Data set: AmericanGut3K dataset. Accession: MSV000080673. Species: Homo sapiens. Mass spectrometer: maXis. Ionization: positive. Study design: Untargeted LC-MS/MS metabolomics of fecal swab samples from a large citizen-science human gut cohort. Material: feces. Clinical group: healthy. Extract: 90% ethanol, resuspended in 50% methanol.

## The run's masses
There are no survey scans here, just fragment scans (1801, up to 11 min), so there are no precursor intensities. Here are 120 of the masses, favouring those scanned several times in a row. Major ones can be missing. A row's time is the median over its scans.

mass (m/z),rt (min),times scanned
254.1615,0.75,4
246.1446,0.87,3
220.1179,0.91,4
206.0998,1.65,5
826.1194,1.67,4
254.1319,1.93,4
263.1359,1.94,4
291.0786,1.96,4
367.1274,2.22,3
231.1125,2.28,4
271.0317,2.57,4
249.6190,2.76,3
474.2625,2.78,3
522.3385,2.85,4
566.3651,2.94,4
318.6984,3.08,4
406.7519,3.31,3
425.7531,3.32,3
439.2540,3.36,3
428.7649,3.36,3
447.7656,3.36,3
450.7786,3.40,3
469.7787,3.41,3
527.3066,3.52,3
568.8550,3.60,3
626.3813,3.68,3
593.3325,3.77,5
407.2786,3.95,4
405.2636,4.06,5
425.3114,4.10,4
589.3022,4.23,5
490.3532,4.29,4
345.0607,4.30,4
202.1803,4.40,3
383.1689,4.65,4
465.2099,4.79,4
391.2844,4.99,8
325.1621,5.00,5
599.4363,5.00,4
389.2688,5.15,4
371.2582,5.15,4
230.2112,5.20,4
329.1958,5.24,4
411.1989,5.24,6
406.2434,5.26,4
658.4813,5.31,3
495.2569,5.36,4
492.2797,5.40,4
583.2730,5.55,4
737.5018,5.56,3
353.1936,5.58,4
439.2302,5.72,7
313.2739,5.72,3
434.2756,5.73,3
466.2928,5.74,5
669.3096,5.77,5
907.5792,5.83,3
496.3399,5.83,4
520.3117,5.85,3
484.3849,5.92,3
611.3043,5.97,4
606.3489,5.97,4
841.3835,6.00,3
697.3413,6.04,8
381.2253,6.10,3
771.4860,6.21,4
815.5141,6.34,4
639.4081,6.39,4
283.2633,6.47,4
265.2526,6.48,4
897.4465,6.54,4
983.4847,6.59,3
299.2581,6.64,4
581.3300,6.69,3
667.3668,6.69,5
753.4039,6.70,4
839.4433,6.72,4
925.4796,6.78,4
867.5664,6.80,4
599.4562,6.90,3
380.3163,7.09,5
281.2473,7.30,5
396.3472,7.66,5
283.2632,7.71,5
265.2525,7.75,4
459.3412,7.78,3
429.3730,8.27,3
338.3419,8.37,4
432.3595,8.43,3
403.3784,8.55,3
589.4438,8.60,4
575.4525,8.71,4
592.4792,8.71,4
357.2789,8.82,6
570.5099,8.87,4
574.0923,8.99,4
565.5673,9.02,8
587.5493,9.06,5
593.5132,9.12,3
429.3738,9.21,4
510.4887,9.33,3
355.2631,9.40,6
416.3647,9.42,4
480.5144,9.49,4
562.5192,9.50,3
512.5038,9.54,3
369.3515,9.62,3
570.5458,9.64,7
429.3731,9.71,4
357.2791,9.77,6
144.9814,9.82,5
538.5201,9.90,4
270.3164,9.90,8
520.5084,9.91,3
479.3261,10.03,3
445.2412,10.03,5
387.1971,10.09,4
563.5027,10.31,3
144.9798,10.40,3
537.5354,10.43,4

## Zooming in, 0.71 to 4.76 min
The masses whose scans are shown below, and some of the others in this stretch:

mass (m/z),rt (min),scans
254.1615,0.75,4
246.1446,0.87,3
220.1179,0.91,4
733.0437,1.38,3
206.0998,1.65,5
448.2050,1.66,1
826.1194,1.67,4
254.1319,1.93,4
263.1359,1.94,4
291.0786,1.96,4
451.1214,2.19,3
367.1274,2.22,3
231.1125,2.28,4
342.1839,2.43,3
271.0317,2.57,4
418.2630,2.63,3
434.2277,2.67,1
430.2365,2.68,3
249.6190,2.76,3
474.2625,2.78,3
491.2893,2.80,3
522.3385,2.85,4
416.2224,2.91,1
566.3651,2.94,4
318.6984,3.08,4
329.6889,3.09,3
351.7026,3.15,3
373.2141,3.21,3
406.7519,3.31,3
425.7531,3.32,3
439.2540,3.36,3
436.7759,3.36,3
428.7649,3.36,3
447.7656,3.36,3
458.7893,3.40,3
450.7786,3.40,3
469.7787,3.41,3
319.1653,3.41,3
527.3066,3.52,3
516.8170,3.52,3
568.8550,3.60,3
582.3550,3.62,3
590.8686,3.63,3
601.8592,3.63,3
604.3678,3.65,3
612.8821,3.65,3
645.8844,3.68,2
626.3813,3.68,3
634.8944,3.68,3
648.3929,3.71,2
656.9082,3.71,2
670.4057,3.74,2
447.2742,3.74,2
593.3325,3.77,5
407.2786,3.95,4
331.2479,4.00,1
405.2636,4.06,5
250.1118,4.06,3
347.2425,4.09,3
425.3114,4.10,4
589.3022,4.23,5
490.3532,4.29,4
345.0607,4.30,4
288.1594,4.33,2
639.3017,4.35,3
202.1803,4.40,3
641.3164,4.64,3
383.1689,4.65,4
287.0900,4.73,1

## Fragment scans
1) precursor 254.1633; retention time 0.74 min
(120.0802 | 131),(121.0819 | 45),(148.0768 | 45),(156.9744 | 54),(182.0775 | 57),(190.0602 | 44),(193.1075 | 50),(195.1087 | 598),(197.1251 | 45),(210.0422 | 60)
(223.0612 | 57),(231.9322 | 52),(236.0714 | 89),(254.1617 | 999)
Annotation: Small ions: 120.0802 C8H10N+. Commonly read as 120.0802 (phenylalanine immonium), though other structures fit.

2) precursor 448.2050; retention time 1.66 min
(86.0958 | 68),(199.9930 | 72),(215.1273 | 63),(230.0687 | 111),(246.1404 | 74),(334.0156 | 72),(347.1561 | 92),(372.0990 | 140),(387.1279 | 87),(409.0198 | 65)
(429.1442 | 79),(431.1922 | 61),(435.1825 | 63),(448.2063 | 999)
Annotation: Small ions: 86.0958 C5H12N+. Commonly read as 86.0958 (leucine or isoleucine immonium), though other structures fit.

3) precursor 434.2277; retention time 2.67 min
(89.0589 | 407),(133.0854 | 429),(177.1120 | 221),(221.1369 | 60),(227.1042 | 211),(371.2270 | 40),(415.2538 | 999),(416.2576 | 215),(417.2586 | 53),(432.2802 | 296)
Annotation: Small ions: 133.0854 C6H13O3+, 89.0589 C4H9O2+. Commonly read as 133.0854 (polyethylene glycol unit), 89.0589 (polyethylene glycol unit), though other structures fit.

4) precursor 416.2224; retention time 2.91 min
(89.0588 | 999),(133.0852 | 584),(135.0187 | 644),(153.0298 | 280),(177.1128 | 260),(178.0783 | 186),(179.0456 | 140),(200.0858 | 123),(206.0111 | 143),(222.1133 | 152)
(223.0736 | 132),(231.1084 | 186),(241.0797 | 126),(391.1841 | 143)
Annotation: Small ions: 133.0852 C6H13O3+, 89.0588 C4H9O2+. Commonly read as 133.0852 (polyethylene glycol unit), 89.0588 (polyethylene glycol unit), though other structures fit.

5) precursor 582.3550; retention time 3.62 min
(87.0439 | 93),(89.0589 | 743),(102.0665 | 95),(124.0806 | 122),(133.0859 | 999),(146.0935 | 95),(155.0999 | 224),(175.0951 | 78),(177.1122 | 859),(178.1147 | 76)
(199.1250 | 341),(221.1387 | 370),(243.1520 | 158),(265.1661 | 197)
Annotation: Small ions: 133.0859 C6H13O3+, 89.0589 C4H9O2+, 87.0439 C4H7O2+. Commonly read as 133.0859 (polyethylene glycol unit), 89.0589 (polyethylene glycol unit), though other structures fit.

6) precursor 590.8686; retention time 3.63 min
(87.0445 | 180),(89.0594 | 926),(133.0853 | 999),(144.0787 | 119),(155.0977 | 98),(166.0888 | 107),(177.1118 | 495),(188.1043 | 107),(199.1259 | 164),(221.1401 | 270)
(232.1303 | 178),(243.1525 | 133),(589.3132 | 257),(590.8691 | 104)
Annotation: Small ions: 133.0853 C6H13O3+, 89.0594 C4H9O2+. Commonly read as 133.0853 (polyethylene glycol unit), 89.0594 (polyethylene glycol unit), though other structures fit.

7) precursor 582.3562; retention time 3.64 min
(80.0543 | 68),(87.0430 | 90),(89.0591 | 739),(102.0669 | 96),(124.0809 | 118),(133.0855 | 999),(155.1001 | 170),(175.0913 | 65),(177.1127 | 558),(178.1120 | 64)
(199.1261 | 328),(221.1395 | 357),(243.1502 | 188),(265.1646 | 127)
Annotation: Small ions: 133.0855 C6H13O3+, 89.0591 C4H9O2+. Commonly read as 133.0855 (polyethylene glycol unit), 89.0591 (polyethylene glycol unit), though other structures fit.

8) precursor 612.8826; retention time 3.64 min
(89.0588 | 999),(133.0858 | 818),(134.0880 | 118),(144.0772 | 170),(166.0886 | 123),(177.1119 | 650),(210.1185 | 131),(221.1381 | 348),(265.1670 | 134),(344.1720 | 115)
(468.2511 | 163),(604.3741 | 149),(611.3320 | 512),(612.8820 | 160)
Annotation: Small ions: 133.0858 C6H13O3+. Commonly read as 133.0858 (polyethylene glycol unit), though other structures fit.

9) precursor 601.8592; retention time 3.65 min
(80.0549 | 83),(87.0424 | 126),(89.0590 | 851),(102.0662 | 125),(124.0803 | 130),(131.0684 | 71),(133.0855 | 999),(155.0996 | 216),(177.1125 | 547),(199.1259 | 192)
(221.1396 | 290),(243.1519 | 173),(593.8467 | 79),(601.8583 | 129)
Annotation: Small ions: 133.0855 C6H13O3+, 102.0662 C3H8N3O+, 89.0590 C4H9O2+. Commonly read as 133.0855 (polyethylene glycol unit), 89.0590 (polyethylene glycol unit), though other structures fit.

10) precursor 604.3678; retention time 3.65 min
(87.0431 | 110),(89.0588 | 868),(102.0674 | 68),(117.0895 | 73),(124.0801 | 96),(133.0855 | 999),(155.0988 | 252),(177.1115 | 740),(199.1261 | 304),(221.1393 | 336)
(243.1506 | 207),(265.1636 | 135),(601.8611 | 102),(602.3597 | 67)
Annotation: Best ion formula, uncertain: C30H54NO11+. A better scan would help confirm this. (p = 0.89).
Peak assignments: 265.1636: C12H25O6+; 221.1393: C13H19NO2+•; 177.1115: C8H17O4+; 133.0855: C6H13O3+; 89.0588: C4H9O2+; 87.0431: C4H7O2+

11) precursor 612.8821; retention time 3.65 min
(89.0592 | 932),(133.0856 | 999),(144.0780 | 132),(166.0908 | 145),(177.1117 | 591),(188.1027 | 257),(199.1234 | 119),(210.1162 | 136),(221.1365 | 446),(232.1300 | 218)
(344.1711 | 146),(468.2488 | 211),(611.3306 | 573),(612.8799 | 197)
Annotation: Small ions: 133.0856 C6H13O3+, 89.0592 C4H9O2+. Commonly read as 133.0856 (polyethylene glycol unit), 89.0592 (polyethylene glycol unit), though other structures fit.

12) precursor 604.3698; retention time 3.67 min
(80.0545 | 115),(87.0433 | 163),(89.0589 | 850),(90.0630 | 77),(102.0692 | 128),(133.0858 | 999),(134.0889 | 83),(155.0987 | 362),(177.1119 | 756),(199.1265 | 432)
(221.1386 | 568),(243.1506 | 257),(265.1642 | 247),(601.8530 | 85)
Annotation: Best ion formula, uncertain: C30H54NO11+. A better scan would help confirm this. (p = 0.89).
Peak assignments: 265.1642: C12H25O6+; 177.1119: C8H17O4+; 133.0858: C6H13O3+; 89.0589: C4H9O2+; 87.0433: C4H7O2+

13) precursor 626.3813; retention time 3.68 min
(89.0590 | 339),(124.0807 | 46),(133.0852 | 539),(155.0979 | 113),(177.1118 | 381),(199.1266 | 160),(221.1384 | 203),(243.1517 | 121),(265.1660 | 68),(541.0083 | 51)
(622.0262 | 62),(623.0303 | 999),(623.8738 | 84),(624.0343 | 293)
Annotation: Small ions: 133.0852 C6H13O3+, 89.0590 C4H9O2+. Commonly read as 133.0852 (polyethylene glycol unit), 89.0590 (polyethylene glycol unit), though other structures fit.

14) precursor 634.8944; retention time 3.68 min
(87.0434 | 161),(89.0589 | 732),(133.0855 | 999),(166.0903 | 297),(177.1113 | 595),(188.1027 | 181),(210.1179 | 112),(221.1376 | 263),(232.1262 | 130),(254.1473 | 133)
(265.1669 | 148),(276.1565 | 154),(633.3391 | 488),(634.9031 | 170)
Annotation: Small ions: 133.0855 C6H13O3+, 89.0589 C4H9O2+, 87.0434 C4H7O2+. Commonly read as 133.0855 (polyethylene glycol unit), 89.0589 (polyethylene glycol unit), though other structures fit.

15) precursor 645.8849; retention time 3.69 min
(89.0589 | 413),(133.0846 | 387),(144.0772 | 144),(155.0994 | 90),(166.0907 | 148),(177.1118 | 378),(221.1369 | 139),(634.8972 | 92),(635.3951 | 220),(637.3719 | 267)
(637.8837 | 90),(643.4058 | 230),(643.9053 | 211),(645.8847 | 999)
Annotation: Small ions: 89.0589 C4H9O2+. Commonly read as 89.0589 (polyethylene glycol unit), though other structures fit.

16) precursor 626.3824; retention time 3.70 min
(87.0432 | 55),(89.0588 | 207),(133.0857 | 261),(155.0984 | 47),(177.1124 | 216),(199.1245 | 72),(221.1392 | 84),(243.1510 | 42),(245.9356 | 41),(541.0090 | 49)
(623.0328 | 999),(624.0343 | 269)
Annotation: Small ions: 133.0857 C6H13O3+, 89.0588 C4H9O2+, 87.0432 C4H7O2+. Commonly read as 133.0857 (polyethylene glycol unit), 89.0588 (polyethylene glycol unit), though other structures fit.

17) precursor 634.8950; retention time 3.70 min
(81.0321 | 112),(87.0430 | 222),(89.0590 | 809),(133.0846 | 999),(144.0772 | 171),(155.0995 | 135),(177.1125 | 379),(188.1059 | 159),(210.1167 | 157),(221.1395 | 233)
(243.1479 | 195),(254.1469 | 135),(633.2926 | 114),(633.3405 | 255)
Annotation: Small ions: 89.0590 C4H9O2+. Commonly read as 89.0590 (polyethylene glycol unit), though other structures fit.

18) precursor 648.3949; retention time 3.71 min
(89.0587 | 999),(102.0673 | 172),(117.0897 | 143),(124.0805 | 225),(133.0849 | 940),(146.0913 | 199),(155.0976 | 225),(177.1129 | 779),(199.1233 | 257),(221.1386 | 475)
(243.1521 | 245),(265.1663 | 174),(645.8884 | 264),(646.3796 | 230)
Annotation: Best ion formula, uncertain: C32H58NO12+. A better scan would help confirm this. (p = 0.78).
Peak assignments: 265.1663: C15H23NO3+•; 221.1386: C10H21O5+; 133.0849: C6H13O3+; 117.0897: C6H13O2+; 89.0587: C4H9O2+

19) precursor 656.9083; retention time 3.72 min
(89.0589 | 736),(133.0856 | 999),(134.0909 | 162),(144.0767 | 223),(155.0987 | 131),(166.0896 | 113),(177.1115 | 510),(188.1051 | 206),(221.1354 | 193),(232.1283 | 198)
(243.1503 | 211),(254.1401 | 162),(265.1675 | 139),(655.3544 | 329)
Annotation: Small ions: 144.0767 C5H10N3O2+, 133.0856 C6H13O3+, 89.0589 C4H9O2+. Commonly read as 133.0856 (polyethylene glycol unit), 89.0589 (polyethylene glycol unit), though other structures fit.

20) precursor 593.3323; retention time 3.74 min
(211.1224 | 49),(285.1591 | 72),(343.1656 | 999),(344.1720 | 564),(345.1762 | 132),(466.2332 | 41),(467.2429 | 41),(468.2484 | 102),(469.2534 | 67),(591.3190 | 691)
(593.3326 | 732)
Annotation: Likely formula C33H44N4O6 ([M+H]+, ion C33H45N4O6+). (p = 0.86). Class: Tetrapyrroles and derivatives.
Chance of each structure for C33H44N4O6 [M+H]+: CCC1=C(C)C(=O)NC1CC1=NC(=Cc2[nH]c(CC3NC(=O)C(CC)C3C)c(C)c2CCC(=O)O)C(CCC(=O)O)=C1C (in silico), p=0.12; CCC=C(C)C(Cc1[nH]c(C=C2N=C(CC3NC(=O)C(C)=C3CC)C(C)=C2CCC(=O)O)c(CCC(=O)O)c1C)NC=O, p=0.04; none of these, p=0.84
Peak assignments: 593.3326: C33H45N4O6+ (precursor); 468.2484: C26H34N3O5+; 467.2429: C28H35O6+; 466.2332: C26H32N3O5+; 344.1720: C19H24N2O4+•; 343.1656: C22H21N3O+•; 285.1591: C17H21N2O2+; 211.1224: C14H15N2+

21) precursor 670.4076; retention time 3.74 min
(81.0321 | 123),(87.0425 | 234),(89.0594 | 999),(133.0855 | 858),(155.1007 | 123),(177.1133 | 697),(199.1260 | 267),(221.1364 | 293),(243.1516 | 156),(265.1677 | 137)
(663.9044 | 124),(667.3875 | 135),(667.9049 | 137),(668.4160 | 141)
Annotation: Small ions: 133.0855 C6H13O3+, 89.0594 C4H9O2+. Commonly read as 133.0855 (polyethylene glycol unit), 89.0594 (polyethylene glycol unit), though other structures fit.

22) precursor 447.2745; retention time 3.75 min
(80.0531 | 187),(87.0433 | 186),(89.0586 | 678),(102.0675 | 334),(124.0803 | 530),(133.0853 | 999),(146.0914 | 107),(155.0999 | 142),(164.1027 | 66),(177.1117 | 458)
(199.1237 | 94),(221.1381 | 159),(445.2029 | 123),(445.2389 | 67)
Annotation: Best ion formula, uncertain: C26H39O6+. Another ion of the same compound would help confirm this. (p = 0.74).
Peak assignments: 87.0433: C4H7O2+

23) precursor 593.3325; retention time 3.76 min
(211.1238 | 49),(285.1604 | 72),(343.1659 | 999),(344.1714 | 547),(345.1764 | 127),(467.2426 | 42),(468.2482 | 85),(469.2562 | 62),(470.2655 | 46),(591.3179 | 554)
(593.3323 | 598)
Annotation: Likely formula C33H44N4O6 ([M+H]+, ion C33H45N4O6+). (p = 0.86). Class: Tetrapyrroles and derivatives.
Chance of each structure for C33H44N4O6 [M+H]+: CCC1=C(C)C(=O)NC1CC1=NC(=Cc2[nH]c(CC3NC(=O)C(CC)C3C)c(C)c2CCC(=O)O)C(CCC(=O)O)=C1C (in silico), p=0.12; CCC=C(C)C(Cc1[nH]c(C=C2N=C(CC3NC(=O)C(C)=C3CC)C(C)=C2CCC(=O)O)c(CCC(=O)O)c1C)NC=O, p=0.04; none of these, p=0.84
Peak assignments: 593.3323: C33H45N4O6+ (precursor); 469.2562: C28H37O6+; 468.2482: C26H34N3O5+; 467.2426: C28H35O6+; 344.1714: C19H24N2O4+•; 343.1659: C22H21N3O+•

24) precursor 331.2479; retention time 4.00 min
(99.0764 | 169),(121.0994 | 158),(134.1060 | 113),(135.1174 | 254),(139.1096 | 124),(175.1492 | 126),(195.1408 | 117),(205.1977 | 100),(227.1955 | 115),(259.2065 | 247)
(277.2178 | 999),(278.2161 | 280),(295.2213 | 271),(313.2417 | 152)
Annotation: Not annotated.

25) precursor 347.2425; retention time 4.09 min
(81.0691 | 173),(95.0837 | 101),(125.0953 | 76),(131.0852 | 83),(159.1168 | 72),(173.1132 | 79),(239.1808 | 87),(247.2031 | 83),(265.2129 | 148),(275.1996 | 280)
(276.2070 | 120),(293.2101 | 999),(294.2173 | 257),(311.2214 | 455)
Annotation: Likely formula C18H34O6 ([M+H]+, ion C18H35O6+). (p = 0.94). Class: Fatty Acyls.
Chance of each structure for C18H34O6 [M+H]+: Phloionic acid, O=C(O)CCCCCCCC(O)C(O)CCCCCCCC(=O)O, p=0.46; 13-(2,3-dihydroxycyclopentyl)-6,7-dihydroxytridecanoic acid, O=C(O)CCCCC(O)C(O)CCCCCCC1CCC(O)C1O, p=0.03; none of these, p=0.51
Peak assignments: 311.2214: C18H31O4+ loss of 2 H2O; 294.2173: C18H30O3+•; 293.2101: C18H29O3+ loss of 3 H2O; 276.2070: C18H28O2+•; 275.1996: C18H27O2+; 159.1168: C12H15+; 131.0852: C10H11+; 125.0953: C8H13O+; 81.0691: C6H9+

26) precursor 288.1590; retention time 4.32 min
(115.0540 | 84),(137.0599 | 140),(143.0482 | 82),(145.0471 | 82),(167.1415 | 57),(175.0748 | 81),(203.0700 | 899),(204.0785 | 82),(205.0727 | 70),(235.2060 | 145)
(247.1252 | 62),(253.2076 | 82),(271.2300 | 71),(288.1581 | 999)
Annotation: Ion formula C17H22NO3+; adduct and structure open. (p = 0.99).
Peak assignments: 288.1581: C17H22NO3+ (precursor); 203.0700: C12H11O3+ loss of C5H11N; 175.0748: C11H11O2+; 167.1415: C11H19O+; 143.0482: C10H7O+; 137.0599: C8H9O2+; 115.0540: C9H7+

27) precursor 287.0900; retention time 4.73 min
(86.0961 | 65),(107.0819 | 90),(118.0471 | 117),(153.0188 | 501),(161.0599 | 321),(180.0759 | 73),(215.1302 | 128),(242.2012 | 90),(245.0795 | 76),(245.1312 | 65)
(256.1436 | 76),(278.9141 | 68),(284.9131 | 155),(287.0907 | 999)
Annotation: Precursor loses C2H2O to 245.0795. Small ions: 86.0961 C5H12N+.

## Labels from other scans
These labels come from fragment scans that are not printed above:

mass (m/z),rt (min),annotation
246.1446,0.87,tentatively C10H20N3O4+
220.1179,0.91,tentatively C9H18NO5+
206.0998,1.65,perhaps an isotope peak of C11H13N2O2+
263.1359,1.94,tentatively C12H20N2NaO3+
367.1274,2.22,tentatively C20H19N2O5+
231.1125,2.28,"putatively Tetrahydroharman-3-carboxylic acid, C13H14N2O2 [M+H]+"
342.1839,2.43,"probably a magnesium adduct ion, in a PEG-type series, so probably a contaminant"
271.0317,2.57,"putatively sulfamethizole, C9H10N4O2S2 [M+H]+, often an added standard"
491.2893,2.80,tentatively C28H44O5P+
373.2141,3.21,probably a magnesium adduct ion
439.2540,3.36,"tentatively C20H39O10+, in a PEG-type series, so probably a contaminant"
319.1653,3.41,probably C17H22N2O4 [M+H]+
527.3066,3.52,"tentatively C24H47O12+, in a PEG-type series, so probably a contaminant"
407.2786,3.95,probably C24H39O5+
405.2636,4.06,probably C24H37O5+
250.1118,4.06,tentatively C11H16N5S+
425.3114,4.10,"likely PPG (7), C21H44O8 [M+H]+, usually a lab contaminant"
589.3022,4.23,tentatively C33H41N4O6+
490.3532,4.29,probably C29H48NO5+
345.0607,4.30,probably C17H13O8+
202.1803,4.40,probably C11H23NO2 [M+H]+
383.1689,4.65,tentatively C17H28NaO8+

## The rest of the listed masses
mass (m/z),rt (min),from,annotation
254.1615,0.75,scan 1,unassigned
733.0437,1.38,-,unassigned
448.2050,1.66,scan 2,unassigned
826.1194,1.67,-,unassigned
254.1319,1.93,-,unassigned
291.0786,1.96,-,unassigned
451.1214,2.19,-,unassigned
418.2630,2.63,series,"probably a PEG-type polymer or detergent, in a series 44.026 Da apart in neutral mass"
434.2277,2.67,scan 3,unassigned
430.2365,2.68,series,"probably a PEG-type polymer or detergent, in a series 44.026 Da apart in neutral mass"
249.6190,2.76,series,"probably a PEG-type polymer or detergent, in a series 44.026 Da apart in neutral mass"
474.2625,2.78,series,"probably a PEG-type polymer or detergent, in a series 44.026 Da apart in neutral mass"
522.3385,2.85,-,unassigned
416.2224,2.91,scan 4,unassigned
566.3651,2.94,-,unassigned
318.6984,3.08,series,"probably a PEG-type polymer or detergent, in a series 44.026 Da apart in neutral mass"
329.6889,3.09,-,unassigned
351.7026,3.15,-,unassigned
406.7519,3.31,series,"probably a PEG-type polymer or detergent, in a series 44.026 Da apart in neutral mass"
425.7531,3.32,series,"probably a PEG-type polymer or detergent, in a series 44.026 Da apart in neutral mass"
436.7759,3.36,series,"probably a PEG-type polymer or detergent, in a series 44.026 Da apart in neutral mass"
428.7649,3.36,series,"probably a PEG-type polymer or detergent, in a series 44.026 Da apart in neutral mass"
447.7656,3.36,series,"probably a PEG-type polymer or detergent, in a series 44.026 Da apart in neutral mass"
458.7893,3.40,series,"probably a PEG-type polymer or detergent, in a series 44.026 Da apart in neutral mass"
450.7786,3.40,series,"probably a PEG-type polymer or detergent, in a series 44.026 Da apart in neutral mass"
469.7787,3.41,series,"probably a PEG-type polymer or detergent, in a series 44.026 Da apart in neutral mass"
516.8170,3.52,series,"probably a PEG-type polymer or detergent, in a series 44.026 Da apart in neutral mass"
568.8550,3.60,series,"probably a PEG-type polymer or detergent, in a series 44.026 Da apart in neutral mass"
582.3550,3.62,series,"probably a PEG-type polymer or detergent, in a series 44.026 Da apart in neutral mass"
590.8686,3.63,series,"probably a PEG-type polymer or detergent, in a series 44.026 Da apart in neutral mass"
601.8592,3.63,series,"probably a PEG-type polymer or detergent, in a series 44.026 Da apart in neutral mass"
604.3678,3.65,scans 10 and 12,"tentatively C30H54NO11+, in a PEG-type series, so probably a contaminant"
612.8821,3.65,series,"probably a PEG-type polymer or detergent, in a series 44.026 Da apart in neutral mass"
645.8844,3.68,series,"probably a PEG-type polymer or detergent, in a series 44.026 Da apart in neutral mass"
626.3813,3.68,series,"probably a PEG-type polymer or detergent, in a series 44.026 Da apart in neutral mass"
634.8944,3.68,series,"probably a PEG-type polymer or detergent, in a series 44.026 Da apart in neutral mass"
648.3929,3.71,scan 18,"tentatively C32H58NO12+, in a PEG-type series, so probably a contaminant"
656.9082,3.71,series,"probably a PEG-type polymer or detergent, in a series 44.026 Da apart in neutral mass"
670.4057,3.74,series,"probably a PEG-type polymer or detergent, in a series 44.026 Da apart in neutral mass"
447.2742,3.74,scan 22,"tentatively C26H39O6+, in a PEG-type series, so probably a contaminant"
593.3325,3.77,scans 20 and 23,probably C33H44N4O6 [M+H]+
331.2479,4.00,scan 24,unassigned
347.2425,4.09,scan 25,probably C18H34O6 [M+H]+
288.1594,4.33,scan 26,C17H22NO3+
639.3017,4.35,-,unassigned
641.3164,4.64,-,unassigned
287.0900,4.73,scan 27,unassigned